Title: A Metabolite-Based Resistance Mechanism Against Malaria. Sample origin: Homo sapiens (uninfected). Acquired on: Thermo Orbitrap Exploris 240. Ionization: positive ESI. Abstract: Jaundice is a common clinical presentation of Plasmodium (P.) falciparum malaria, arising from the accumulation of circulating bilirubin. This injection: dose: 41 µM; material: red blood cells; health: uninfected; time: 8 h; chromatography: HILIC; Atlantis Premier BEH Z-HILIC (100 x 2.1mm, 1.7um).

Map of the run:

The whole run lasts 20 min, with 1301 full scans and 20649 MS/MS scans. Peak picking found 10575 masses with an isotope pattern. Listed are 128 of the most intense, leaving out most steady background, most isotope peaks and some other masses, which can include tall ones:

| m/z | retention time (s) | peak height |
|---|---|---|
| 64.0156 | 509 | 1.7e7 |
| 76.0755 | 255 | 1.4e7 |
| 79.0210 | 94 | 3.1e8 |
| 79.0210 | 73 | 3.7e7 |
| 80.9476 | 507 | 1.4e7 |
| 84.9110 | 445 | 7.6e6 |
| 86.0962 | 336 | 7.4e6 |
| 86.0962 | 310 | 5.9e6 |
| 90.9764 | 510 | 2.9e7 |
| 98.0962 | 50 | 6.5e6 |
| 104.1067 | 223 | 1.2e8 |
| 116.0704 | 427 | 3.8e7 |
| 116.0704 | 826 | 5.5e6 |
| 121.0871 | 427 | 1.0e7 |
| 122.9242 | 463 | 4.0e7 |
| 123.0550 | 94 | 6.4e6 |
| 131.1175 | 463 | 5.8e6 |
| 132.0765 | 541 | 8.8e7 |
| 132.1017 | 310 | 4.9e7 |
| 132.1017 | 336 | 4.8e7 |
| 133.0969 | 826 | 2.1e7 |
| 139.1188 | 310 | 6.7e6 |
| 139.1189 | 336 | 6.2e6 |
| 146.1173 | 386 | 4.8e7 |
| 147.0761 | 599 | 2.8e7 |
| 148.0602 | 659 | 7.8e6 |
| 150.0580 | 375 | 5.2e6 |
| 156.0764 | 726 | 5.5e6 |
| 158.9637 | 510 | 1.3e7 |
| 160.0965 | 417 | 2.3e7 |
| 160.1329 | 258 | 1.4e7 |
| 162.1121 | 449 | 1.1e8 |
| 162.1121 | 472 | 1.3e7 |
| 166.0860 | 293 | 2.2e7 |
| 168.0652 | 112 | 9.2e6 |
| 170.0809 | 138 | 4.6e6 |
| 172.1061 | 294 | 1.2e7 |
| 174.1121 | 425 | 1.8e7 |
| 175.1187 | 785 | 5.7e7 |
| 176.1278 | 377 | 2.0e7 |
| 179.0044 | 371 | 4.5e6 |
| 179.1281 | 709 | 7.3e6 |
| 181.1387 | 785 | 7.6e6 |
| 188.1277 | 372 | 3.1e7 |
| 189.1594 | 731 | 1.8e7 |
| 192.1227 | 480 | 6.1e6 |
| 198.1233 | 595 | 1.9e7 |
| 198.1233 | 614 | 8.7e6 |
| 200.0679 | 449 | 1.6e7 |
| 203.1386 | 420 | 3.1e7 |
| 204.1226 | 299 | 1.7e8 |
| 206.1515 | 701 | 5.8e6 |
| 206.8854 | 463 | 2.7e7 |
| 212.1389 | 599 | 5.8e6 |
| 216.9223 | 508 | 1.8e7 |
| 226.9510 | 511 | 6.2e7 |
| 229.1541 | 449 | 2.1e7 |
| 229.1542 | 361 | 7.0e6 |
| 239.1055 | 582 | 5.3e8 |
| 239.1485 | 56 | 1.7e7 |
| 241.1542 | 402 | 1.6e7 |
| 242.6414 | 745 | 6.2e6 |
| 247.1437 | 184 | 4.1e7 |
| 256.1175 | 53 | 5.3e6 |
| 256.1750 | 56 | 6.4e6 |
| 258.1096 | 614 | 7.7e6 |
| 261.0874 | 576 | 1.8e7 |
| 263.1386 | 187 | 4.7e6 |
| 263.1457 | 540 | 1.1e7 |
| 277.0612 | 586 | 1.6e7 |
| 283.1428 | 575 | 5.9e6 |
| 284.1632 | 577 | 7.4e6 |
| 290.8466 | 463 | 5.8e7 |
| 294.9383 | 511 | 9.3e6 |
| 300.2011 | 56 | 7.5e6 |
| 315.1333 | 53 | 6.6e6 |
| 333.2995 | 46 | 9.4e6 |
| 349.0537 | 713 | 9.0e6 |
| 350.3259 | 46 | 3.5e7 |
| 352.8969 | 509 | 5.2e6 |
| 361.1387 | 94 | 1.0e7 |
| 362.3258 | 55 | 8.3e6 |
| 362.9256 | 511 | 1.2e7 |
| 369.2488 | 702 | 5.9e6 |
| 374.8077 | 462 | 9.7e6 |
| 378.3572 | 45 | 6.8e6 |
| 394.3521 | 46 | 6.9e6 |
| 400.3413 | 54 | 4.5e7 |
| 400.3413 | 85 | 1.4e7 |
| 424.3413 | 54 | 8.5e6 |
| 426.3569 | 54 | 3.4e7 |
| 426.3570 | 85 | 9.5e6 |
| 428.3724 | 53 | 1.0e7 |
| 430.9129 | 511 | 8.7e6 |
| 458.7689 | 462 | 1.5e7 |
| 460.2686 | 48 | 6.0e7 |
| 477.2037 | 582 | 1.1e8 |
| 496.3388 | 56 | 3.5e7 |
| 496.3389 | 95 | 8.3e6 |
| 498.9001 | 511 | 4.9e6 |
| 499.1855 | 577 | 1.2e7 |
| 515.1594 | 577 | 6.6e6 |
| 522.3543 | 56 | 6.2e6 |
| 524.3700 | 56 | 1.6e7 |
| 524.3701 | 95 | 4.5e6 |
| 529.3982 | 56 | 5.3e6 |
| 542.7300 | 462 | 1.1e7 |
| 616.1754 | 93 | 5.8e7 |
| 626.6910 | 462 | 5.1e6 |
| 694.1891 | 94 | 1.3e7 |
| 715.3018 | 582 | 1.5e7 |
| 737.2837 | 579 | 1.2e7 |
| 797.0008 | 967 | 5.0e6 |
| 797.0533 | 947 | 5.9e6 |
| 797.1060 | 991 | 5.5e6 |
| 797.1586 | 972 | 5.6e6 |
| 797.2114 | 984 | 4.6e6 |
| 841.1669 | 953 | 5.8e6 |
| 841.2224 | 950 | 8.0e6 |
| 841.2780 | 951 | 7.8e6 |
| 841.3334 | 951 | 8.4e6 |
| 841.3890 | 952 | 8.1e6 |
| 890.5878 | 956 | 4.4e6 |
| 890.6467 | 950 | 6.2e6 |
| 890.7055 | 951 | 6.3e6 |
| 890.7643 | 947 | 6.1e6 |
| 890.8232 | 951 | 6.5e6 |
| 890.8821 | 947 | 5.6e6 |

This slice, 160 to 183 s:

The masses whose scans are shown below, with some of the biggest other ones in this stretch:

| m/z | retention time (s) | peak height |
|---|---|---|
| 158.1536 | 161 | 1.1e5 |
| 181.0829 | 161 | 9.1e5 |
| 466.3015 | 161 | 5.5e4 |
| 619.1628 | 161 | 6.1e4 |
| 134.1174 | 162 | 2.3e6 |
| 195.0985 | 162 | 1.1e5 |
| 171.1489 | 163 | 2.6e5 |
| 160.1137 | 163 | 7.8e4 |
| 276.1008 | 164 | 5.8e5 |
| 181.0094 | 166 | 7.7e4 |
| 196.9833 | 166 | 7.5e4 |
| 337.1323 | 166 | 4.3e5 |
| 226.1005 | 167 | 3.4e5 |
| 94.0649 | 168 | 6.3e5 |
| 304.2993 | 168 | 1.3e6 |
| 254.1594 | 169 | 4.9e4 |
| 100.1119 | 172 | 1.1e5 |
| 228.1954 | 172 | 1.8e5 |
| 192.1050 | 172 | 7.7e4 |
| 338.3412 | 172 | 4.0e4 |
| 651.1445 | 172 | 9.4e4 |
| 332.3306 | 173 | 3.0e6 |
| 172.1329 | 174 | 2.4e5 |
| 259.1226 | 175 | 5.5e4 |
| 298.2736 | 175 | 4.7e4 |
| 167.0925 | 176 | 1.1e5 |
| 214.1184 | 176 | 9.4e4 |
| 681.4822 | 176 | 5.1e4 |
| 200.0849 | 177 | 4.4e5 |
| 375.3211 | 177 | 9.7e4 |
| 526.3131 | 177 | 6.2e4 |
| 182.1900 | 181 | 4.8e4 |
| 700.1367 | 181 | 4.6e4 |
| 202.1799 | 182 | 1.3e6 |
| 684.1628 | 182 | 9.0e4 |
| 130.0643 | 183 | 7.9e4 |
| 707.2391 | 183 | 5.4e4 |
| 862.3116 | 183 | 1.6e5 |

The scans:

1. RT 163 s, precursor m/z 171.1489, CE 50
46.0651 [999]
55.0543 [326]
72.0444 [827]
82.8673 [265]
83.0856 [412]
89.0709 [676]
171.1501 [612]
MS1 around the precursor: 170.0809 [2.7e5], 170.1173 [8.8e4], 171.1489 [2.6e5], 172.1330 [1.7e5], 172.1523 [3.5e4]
C9H18N2O, seen as [M+H]+; assigned to 3-Cyclohexyl-1,1-dimethylurea, CN(C)C(=O)NC1CCCCC1.
Chance of each structure for C9H18N2O [M+H]+: 3-Cyclohexyl-1,1-dimethylurea, CN(C)C(=O)NC1CCCCC1 0.92 | none of these 0.08
Assigned peaks: 171.1501 precursor | 89.0709 C3H9N2O+ (loss of C6H10) | 83.0856 C6H11+ (piece *C1CCCCC1) | 72.0444 C3H6NO+ (loss of C6H13N) | 55.0543 C4H7+ (loss of C5H12N2O) | 46.0651 C2H8N+ (loss of C7H11NO)

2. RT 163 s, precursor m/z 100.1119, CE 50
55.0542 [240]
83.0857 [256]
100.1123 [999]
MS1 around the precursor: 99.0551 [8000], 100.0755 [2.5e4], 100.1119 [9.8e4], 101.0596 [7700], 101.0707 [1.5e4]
Ion formula C6H14N+; adduct and structure open.
Assigned peaks: 100.1123 precursor | 83.0857 C6H11+ (loss of NH3) | 55.0542 C4H7+ (loss of C2H7N)

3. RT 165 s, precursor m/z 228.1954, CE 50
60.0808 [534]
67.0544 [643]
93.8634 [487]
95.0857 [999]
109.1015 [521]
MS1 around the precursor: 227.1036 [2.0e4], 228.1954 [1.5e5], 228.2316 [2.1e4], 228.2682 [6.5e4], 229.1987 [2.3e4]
Ion formula C13H26NO2+; adduct and structure open.
Assigned peaks: 109.1015 C8H13+ (loss of C5H13NO2) | 95.0857 C7H11+ (loss of C6H15NO2) | 67.0544 C5H7+ (loss of C8H19NO2) | 60.0808 C3H10N+ (loss of C10H16O2)

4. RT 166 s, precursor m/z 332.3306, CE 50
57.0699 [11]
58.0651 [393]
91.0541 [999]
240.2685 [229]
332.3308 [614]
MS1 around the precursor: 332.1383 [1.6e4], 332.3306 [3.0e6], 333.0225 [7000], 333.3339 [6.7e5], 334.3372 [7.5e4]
[M]+ of C23H42N: Benzyl-dimethyl-tetradecylammonium, CCCCCCCCCCCCCC[N+](C)(C)Cc1ccccc1, or an isomer much like it.
Assigned peaks: 332.3308 precursor | 240.2685 C16H34N+ (loss of C7H8) | 91.0541 C7H7+ | 58.0651 C3H8N+

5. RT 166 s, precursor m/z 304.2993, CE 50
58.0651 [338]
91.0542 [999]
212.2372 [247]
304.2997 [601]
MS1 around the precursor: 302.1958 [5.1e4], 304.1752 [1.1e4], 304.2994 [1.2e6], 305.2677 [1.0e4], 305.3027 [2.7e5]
[M]+ of C21H38N: Benzododecinium, CCCCCCCCCCCC[N+](C)(C)Cc1ccccc1, or an isomer much like it.
Assigned peaks: 304.2997 precursor | 212.2372 C14H30N+ (loss of C7H8) | 91.0542 C7H7+ | 58.0651 C3H8N+

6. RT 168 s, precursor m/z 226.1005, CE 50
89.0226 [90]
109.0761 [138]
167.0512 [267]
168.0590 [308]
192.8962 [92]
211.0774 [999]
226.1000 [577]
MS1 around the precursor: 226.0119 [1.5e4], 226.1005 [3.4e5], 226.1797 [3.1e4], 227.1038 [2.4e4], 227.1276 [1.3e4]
Likely formula C10H15N3OS ([M+H]+, ion C10H16N3OS+).
Assigned peaks: 226.1000 precursor | 211.0774 C9H13N3OS+• | 168.0590 C7H10N3S+ (loss of C3H6O) | 167.0512 C7H9N3S+• | 109.0761 C6H9N2+ (loss of C4H7NOS)

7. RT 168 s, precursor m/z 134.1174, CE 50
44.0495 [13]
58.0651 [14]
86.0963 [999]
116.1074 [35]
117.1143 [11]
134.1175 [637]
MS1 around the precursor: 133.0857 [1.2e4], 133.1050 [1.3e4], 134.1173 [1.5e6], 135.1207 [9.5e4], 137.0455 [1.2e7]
Ion formula C6H16NO2+; adduct and structure open.
Assigned peaks: 134.1175 precursor | 86.0963 C5H12N+ (loss of CH4O2)

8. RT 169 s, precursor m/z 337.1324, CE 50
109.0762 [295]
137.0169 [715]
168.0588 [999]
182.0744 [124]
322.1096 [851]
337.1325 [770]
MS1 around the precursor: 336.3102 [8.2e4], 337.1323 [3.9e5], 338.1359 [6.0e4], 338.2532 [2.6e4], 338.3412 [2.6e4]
Tentative composition C15H21N4O3S+.
Assigned peaks: 337.1325 precursor | 322.1096 C14H18N4O3S+• | 182.0744 C8H12N3S+ (loss of C7H9NO3) | 168.0588 C7H10N3S+ (loss of C8H11NO3) | 137.0169 C6H5N2S+ | 109.0762 C6H9N2+

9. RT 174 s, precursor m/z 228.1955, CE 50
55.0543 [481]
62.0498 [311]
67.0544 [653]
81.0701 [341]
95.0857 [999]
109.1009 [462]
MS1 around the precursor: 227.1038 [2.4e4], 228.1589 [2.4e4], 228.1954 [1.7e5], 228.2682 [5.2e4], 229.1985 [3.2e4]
Ion formula C13H26NO2+; adduct and structure open.
Assigned peaks: 109.1009 C8H13+ (loss of C5H13NO2) | 95.0857 C7H11+ (loss of C6H15NO2) | 81.0701 C6H9+ (loss of C7H17NO2) | 67.0544 C5H7+ (loss of C8H19NO2) | 55.0543 C4H7+ (loss of C9H19NO2)

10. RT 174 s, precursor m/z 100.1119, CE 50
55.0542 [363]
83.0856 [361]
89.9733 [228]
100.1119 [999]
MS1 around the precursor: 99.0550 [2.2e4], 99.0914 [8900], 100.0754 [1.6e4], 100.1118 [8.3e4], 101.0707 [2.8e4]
Ion formula C6H14N+; adduct and structure open.
Assigned peaks: 100.1119 precursor | 83.0856 C6H11+ (loss of NH3) | 55.0542 C4H7+ (loss of C2H7N)

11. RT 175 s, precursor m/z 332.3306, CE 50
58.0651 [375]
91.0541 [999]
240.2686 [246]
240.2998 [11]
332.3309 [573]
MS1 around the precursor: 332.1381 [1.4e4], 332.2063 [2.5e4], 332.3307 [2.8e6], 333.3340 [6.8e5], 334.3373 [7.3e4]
[M]+ of C23H42N: Benzyl-dimethyl-tetradecylammonium, CCCCCCCCCCCCCC[N+](C)(C)Cc1ccccc1, or an isomer much like it.
Assigned peaks: 332.3309 precursor | 240.2686 C16H34N+ (loss of C7H8) | 91.0541 C7H7+ | 58.0651 C3H8N+

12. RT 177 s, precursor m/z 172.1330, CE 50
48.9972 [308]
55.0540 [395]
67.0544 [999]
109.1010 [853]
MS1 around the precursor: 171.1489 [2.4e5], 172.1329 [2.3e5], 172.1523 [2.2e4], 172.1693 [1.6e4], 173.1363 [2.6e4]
Ion formula C9H18NO2+; adduct and structure open.
Assigned peaks: 109.1010 C8H13+ (loss of CH5NO2) | 67.0544 C5H7+ (loss of C4H11NO2) | 55.0540 C4H7+ (loss of C5H11NO2)

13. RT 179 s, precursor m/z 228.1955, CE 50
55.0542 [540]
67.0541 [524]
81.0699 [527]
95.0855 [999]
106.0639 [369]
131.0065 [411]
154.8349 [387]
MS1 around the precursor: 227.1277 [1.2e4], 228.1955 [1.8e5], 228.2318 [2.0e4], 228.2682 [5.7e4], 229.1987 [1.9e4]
Ion formula C13H26NO2+; adduct and structure open.
Assigned peaks: 95.0855 C7H11+ (loss of C6H15NO2) | 81.0699 C6H9+ (loss of C7H17NO2) | 67.0541 C5H7+ (loss of C8H19NO2) | 55.0542 C4H7+ (loss of C9H19NO2)

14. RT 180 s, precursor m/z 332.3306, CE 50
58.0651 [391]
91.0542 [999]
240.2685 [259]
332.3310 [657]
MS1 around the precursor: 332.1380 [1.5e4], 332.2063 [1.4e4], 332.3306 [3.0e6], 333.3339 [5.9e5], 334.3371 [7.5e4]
[M]+ of C23H42N: Benzyl-dimethyl-tetradecylammonium, CCCCCCCCCCCCCC[N+](C)(C)Cc1ccccc1, or an isomer much like it.
Assigned peaks: 332.3310 precursor | 240.2685 C16H34N+ (loss of C7H8) | 91.0542 C7H7+ | 58.0651 C3H8N+

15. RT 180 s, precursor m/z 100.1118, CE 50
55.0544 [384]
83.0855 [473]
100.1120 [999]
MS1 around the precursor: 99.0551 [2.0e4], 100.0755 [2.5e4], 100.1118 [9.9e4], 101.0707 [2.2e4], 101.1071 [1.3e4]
Ion formula C6H14N+; adduct and structure open.
Assigned peaks: 100.1120 precursor | 83.0855 C6H11+ (loss of NH3) | 55.0544 C4H7+ (loss of C2H7N)

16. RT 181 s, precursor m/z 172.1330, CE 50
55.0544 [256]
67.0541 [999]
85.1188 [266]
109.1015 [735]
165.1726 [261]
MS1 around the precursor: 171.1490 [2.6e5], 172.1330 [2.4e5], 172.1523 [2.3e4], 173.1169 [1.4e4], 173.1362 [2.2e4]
Ion formula C9H18NO2+; adduct and structure open.
Assigned peaks: 109.1015 C8H13+ (loss of CH5NO2) | 67.0541 C5H7+ (loss of C4H11NO2) | 55.0544 C4H7+ (loss of C5H11NO2)

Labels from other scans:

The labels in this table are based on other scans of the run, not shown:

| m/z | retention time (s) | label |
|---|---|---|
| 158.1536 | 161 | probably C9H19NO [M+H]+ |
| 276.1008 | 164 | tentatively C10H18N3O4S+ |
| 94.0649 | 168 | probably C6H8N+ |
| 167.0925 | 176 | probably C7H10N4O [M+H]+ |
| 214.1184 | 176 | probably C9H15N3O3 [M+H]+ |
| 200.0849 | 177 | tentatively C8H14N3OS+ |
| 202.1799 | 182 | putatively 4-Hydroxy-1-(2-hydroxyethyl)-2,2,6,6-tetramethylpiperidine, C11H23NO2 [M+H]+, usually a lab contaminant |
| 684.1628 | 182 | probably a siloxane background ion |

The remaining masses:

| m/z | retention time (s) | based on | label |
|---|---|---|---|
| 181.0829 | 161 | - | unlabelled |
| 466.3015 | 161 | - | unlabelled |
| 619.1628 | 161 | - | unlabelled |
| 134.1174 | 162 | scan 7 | C6H16NO2+ |
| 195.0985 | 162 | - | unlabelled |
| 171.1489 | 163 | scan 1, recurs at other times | 3-Cyclohexyl-1,1-dimethylurea, C9H18N2O [M+H]+ (perhaps background, or a peak's tail) |
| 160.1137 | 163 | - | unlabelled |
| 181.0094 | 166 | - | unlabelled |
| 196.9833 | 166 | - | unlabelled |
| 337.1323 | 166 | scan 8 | tentatively C15H21N4O3S+ |
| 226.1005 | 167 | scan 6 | probably C10H15N3OS [M+H]+ |
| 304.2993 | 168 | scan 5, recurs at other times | Benzododecinium or an isomer, C21H38N [M]+, usually a lab contaminant (perhaps background, or a peak's tail) |
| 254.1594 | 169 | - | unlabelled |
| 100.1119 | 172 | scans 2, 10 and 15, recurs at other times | C6H14N+ (perhaps background, or a peak's tail) |
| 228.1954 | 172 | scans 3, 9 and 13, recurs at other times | C13H26NO2+ (perhaps background, or a peak's tail) |
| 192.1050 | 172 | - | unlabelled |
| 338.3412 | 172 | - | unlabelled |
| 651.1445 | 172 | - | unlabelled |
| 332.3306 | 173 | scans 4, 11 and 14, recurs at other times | Benzyl-dimethyl-tetradecylammonium or an isomer, C23H42N [M]+, usually a lab contaminant (perhaps background, or a peak's tail) |
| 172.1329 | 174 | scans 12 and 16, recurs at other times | C9H18NO2+ (perhaps background, or a peak's tail) |
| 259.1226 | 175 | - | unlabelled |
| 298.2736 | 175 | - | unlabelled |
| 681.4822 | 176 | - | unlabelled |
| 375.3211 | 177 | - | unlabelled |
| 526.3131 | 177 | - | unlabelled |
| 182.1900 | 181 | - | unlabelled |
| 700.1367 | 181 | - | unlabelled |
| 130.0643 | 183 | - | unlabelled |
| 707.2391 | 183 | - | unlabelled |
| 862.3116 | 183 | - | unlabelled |